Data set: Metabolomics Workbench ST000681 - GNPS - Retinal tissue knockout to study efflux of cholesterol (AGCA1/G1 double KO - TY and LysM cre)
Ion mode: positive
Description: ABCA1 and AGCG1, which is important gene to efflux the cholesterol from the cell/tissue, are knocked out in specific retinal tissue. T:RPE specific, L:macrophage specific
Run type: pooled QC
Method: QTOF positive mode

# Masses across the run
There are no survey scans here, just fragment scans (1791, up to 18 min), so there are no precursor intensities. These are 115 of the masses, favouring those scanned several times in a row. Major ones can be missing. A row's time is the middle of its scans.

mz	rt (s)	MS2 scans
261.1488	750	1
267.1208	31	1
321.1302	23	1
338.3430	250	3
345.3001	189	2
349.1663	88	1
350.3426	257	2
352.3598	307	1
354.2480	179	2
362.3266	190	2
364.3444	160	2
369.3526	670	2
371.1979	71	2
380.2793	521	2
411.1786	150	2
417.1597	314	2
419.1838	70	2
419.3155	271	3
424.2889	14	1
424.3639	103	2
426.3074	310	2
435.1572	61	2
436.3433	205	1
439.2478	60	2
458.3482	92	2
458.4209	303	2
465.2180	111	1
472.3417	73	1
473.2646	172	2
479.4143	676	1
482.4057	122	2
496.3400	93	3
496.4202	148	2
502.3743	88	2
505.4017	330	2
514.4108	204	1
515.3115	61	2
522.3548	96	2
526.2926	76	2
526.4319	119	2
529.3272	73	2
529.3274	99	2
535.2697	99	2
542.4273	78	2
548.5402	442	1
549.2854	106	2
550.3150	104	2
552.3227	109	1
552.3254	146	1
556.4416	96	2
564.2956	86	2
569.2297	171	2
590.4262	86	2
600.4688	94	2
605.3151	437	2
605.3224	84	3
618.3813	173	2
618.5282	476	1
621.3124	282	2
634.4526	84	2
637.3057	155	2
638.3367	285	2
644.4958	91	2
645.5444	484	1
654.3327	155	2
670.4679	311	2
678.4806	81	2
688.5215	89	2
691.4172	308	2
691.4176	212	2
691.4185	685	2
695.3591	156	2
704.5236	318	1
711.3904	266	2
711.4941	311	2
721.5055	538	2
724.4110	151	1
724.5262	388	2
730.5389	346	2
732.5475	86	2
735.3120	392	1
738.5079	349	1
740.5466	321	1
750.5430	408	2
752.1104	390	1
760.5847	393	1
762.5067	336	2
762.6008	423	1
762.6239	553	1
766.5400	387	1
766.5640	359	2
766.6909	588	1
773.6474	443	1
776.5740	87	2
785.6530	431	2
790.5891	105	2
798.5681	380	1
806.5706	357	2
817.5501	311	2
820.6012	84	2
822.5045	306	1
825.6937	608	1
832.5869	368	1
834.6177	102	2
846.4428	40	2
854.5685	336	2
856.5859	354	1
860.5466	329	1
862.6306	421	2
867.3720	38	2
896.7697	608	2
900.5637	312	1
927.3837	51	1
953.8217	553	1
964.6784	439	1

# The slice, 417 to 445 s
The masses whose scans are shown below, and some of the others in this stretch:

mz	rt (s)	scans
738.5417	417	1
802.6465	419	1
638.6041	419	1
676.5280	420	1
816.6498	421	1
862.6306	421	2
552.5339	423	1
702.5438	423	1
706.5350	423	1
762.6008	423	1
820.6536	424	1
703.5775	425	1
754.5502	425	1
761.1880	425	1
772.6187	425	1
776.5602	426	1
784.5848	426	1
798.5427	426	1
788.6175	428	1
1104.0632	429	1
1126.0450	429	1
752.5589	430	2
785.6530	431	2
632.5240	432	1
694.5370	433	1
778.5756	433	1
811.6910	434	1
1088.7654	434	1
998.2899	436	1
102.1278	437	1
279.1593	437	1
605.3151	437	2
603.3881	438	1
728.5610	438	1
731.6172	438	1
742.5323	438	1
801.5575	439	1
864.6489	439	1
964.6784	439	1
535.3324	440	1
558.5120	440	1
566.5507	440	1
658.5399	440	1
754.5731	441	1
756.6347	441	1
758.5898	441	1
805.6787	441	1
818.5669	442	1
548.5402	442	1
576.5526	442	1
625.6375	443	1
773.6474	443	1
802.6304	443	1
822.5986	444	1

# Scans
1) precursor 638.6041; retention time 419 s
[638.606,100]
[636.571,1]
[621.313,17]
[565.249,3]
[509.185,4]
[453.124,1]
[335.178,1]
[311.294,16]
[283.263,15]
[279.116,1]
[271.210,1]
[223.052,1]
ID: Tentative composition C40H80NO4+. Confidence 0.62.
Annotated peaks:
283.263 C18H35O2+
311.294 C20H39O2+
638.606 C40H80NO4+ precursor

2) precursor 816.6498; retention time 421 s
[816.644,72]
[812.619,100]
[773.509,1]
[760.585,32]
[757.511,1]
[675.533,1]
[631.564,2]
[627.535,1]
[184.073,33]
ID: Tentative composition C46H91NO8P+.

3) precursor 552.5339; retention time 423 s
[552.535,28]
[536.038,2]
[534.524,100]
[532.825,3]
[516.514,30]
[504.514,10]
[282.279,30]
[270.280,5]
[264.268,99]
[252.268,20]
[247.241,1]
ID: Fragments are those of a ceramide. Mass fits Cer 18:1;O2/17:0, C35H69NO3, as [M+H]+.
Annotated peaks:
252.268 C17H34N+
264.268 C18H34N+
270.280 C17H36NO+
282.279 C18H36NO+
504.514 C34H66NO+
516.514 C35H66NO+
534.524 C35H68NO2+
552.535 C35H70NO3+ precursor

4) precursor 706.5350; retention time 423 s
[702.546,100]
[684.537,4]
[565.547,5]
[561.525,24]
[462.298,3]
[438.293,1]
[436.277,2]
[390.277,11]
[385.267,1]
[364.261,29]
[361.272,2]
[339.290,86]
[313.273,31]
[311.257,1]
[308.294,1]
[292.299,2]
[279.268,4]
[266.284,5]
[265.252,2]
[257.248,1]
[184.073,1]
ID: Tentative composition C38H77NO8P+. This scan alone may not settle the call. Confidence 0.67.
Annotated peaks:
266.284 C18H36N+
279.268 C19H35O+
313.273 C19H37O3+
339.290 C21H39O3+
390.277 C20H41NO4P+
561.525 C37H69O3+

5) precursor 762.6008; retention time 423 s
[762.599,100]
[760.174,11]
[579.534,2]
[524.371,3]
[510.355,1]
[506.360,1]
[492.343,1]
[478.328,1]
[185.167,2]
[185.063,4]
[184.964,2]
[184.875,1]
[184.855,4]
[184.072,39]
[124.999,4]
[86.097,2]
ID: phosphatidylcholine; PC 34:0; C42H84NO8P; [M+H]+.
Annotated peaks:
86.097 C5H12N+
124.999 C2H6O4P+
184.072 C5H15NO4P+
524.371 C26H55NO7P+
579.534 C37H71O4+
762.599 C42H85NO8P+ precursor

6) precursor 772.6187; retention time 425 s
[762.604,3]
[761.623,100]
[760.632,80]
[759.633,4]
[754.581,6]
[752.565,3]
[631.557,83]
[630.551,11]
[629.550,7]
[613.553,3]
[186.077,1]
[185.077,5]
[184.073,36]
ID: Ion formula C44H87NO7P+; adduct and structure open. This scan alone may not settle the call.

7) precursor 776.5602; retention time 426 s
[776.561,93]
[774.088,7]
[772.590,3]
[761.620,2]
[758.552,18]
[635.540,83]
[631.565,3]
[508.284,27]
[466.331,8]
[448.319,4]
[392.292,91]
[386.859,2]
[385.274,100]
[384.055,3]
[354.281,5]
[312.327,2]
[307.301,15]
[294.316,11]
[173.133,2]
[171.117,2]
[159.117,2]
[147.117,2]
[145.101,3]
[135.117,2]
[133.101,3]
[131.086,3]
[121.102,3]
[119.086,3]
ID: A weak lead: PE O-40:7, C45H78NO7P, [M+H]+. Confidence 0.50.
Annotated peaks:
294.316 C20H40N+
307.301 C21H39O+
354.281 C24H36NO+
508.284 C27H43NO6P+
635.540 C43H71O3+
758.552 C45H77NO6P+
776.561 C45H79NO7P+ precursor

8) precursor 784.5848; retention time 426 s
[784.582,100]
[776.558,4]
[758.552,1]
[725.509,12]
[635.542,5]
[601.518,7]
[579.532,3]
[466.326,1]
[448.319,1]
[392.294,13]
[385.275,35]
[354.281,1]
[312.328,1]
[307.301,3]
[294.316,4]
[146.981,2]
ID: Comes out with scan 5, and together they fit one molecule, C42H84NO8P, as [M+H]+ there and [M+Na]+ here. Without that clue: Likely the lipid PC 36:3 (C44H82NO8P, [M+H]+). This scan alone may not settle the call. Confidence 0.72.
Annotated peaks:
294.316 C20H40N+
307.301 C21H39O+
385.275 C25H37O3+
579.532 C37H71O4+
601.518 C39H69O4+
725.509 C41H74O8P+
784.582 C44H83NO8P+ precursor

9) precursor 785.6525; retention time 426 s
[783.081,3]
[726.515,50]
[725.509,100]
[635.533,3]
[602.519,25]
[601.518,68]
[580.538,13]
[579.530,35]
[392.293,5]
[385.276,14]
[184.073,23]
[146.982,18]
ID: Tentative composition C45H90N2O6P+. This scan alone may not settle the call.

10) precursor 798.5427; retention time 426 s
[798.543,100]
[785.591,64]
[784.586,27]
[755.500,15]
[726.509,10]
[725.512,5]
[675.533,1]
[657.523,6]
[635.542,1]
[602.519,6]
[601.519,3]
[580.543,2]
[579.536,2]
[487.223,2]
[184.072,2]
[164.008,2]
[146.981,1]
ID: Elutes with scan 7, and the two masses fit one molecule, C45H78NO7P, as [M+H]+ there and [M+Na]+ here. That would make the ion C45H78NNaO7P+.

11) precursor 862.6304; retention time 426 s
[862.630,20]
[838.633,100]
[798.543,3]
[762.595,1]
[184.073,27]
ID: Tentative composition C50H89NO8P+.

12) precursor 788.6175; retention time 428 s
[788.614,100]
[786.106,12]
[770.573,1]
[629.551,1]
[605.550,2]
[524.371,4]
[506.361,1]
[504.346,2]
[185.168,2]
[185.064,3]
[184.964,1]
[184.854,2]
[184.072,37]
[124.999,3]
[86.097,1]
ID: Lipid: PC 36:1 (C44H86NO8P, [M+H]+).
Annotated peaks:
124.999 C2H6O4P+
184.072 C5H15NO4P+
504.346 C26H51NO6P+
524.371 C26H55NO7P+
605.550 C39H73O4+
788.614 C44H87NO8P+ precursor

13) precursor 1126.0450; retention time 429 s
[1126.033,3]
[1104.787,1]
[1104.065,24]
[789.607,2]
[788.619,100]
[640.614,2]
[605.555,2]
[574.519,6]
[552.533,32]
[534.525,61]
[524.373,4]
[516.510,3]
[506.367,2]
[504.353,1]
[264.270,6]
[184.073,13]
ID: Tentative composition C70H138N2NaO6+. Another ion of the same compound would help confirm this. Some main peaks are unassigned, so the spectrum may be mixed.

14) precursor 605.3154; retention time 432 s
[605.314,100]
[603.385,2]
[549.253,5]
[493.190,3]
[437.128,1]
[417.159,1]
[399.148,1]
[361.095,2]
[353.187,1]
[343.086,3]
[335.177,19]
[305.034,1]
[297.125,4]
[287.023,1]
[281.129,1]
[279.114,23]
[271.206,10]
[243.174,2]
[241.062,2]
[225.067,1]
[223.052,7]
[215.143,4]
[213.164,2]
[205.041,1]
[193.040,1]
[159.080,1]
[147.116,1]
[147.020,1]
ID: [M+H]+ of C33H50O6P2. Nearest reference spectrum Bis (2,4-di-tert-butylphenyl) pentaerythritol diphosphite, CC(C)(C)c1ccc(OP2OCC3(CO2)COP(Oc2ccc(C(C)(C)C)cc2C(C)(C)C)OC3)c(C(C)(C)C)c1; the fit is partial, so an isomer is as likely.
Annotated peaks:
159.080 C11H11O+
213.164 C16H21+
215.143 C15H19O+
223.052 C11H12O3P+
243.174 C17H23O+
271.206 C19H27O+
335.177 C19H28O3P+
605.314 C33H51O6P2+ precursor

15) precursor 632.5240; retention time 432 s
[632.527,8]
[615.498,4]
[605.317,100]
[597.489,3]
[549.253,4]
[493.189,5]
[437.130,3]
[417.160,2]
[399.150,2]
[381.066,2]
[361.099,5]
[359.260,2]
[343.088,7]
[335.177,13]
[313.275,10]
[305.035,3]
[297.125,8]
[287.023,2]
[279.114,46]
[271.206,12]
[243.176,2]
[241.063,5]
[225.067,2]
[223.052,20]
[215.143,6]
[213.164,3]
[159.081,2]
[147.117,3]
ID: Ion formula C39H70NO5+; adduct and structure open. This scan alone may not settle the call.

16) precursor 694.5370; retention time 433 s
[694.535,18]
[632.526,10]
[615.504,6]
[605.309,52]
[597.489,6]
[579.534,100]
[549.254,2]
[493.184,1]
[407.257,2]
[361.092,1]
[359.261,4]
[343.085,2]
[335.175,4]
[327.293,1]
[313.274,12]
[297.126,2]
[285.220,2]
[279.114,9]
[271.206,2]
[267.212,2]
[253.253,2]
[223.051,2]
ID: Ion formula C37H77NO8P+; adduct and structure open.

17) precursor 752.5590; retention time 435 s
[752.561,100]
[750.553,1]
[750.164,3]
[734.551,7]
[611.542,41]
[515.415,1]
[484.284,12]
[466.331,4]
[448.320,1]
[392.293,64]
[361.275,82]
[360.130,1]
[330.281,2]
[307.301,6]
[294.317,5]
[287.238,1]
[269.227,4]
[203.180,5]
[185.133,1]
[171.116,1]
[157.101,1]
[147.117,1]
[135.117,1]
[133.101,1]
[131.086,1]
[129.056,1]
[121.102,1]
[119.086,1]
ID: Ion formula C43H79NO7P+; adduct and structure open. Confidence 0.99. Class: Glycerophospholipids.
Annotated peaks:
203.180 C15H23+
269.227 C20H29+
294.317 C20H40N+
307.301 C21H39O+
361.275 C23H37O3+
466.331 C23H49NO6P+
484.284 C25H43NO6P+
611.542 C41H71O3+
734.551 C43H77NO6P+
752.561 C43H79NO7P+ precursor

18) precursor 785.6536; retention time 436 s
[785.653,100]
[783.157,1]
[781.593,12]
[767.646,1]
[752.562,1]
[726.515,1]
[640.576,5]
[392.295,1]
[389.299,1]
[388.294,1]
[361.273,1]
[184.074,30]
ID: SM 40:2;O2, C45H89N2O6P, [M+H]+; sphingomyelin by its class-specific fragments. Sum composition; the individual chains are not resolved.
Annotated peaks:
184.074 C5H15NO4P+
640.576 C39H79NO3P+
785.653 C45H90N2O6P+ precursor

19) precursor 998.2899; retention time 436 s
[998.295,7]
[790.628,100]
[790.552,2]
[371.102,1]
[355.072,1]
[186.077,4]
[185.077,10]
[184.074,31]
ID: Likely siloxane background ion. This scan alone may not settle the call. Confidence 0.93.

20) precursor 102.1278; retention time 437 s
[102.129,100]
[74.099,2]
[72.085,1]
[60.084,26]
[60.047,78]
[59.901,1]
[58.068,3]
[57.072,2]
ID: Tentative composition C6H16N+. Some main peaks are unassigned, so the spectrum may be mixed.

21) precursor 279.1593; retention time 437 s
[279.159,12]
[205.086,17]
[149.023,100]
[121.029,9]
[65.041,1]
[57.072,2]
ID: [M+H]+ of C16H22O4; a weak lead is Dibutyl phthalate, CCCCOC(=O)c1ccccc1C(=O)OCCCC or something close to it. Confidence 0.52. Class: Benzene and substituted derivatives.
Annotated peaks:
121.029 C7H5O2+
149.023 C8H5O3+
205.086 C12H13O3+
279.159 C16H23O4+ precursor

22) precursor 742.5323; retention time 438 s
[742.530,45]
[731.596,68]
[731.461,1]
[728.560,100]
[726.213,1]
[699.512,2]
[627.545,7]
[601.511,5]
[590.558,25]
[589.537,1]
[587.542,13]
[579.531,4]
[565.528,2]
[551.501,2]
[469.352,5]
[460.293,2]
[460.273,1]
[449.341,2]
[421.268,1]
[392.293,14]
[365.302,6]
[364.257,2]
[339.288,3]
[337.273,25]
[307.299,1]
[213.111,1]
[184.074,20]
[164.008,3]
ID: Tentative composition C39H78NNaO8P+. This scan alone may not settle the call. Some main peaks are unassigned, so the spectrum may be mixed.

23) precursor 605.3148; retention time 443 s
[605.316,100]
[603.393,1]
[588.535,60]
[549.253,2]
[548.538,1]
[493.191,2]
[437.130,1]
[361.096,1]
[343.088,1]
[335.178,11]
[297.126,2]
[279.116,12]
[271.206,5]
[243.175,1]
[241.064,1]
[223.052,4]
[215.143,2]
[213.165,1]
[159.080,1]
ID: Ion formula C33H51O6P2+; adduct and structure open.

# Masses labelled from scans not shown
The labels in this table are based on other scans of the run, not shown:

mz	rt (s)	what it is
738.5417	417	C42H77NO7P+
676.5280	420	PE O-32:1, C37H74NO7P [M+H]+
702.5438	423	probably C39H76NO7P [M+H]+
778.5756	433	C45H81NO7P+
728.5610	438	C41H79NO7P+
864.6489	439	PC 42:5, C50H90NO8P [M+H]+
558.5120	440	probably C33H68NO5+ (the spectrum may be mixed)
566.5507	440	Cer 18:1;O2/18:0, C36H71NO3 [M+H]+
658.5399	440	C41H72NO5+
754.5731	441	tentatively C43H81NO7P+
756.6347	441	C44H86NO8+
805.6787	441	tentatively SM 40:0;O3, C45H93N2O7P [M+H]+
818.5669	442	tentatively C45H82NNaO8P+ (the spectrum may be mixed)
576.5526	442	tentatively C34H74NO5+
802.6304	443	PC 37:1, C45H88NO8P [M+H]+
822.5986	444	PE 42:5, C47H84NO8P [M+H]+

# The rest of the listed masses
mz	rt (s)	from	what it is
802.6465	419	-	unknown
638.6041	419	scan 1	tentatively C40H80NO4+
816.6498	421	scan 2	tentatively C46H91NO8P+
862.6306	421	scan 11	tentatively C50H89NO8P+
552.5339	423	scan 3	Cer 18:1;O2/17:0, C35H69NO3 [M+H]+
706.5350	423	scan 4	tentatively C38H77NO8P+
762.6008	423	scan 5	PC 34:0, C42H84NO8P [M+H]+
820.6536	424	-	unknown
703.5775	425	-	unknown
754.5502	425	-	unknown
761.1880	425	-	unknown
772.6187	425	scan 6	probably C44H87NO7P+
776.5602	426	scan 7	tentatively PE O-40:7, C45H78NO7P [M+H]+
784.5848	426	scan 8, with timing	likely PC 36:3, C44H82NO8P [M+H]+, though it may just be [M+Na]+ of the molecule that gives 762.6008 (PC 34:0)
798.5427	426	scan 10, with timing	probably [M+Na]+ of the molecule that gives 776.5602 (tentatively PE O-40:7)
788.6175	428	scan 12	PC 36:1, C44H86NO8P [M+H]+
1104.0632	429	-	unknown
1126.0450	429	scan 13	tentatively C70H138N2NaO6+ (the spectrum may be mixed)
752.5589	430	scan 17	C43H79NO7P+
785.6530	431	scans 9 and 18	SM 40:2;O2, C45H89N2O6P [M+H]+
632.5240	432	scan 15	probably C39H70NO5+
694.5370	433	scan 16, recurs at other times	probably C37H77NO8P+ (perhaps background, or a peak's tail)
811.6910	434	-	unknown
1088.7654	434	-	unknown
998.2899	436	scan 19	probably a siloxane background ion
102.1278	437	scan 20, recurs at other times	tentatively C6H16N+ (the spectrum may be mixed) (perhaps background, or a peak's tail)
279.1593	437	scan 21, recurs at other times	tentatively Dibutyl phthalate or an isomer, C16H22O4 [M+H]+, usually a lab contaminant (perhaps background, or a peak's tail)
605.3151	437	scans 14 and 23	tentatively Bis (2,4-di-tert-butylphenyl) pentaerythritol diphosphite or an isomer, C33H50O6P2 [M+H]+, usually a lab contaminant
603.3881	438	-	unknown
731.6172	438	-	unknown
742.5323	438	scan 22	tentatively C39H78NNaO8P+ (the spectrum may be mixed)
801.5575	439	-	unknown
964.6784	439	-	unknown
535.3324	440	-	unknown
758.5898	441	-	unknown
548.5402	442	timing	probably [M+H-H2O]+ of the molecule that gives 566.5507 (Cer 18:1;O2/18:0)
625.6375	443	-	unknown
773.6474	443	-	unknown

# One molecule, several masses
- At 426 s, 2 masses probably come from one molecule, tentatively PE O-40:7 (C45H78NO7P): 776.5602 [M+H]+ and 798.5427 [M+Na]+.
- At 440 s, 2 masses probably come from one molecule, Cer 18:1;O2/18:0 (C36H71NO3): 566.5507 [M+H]+ and 548.5402 [M+H-H2O]+.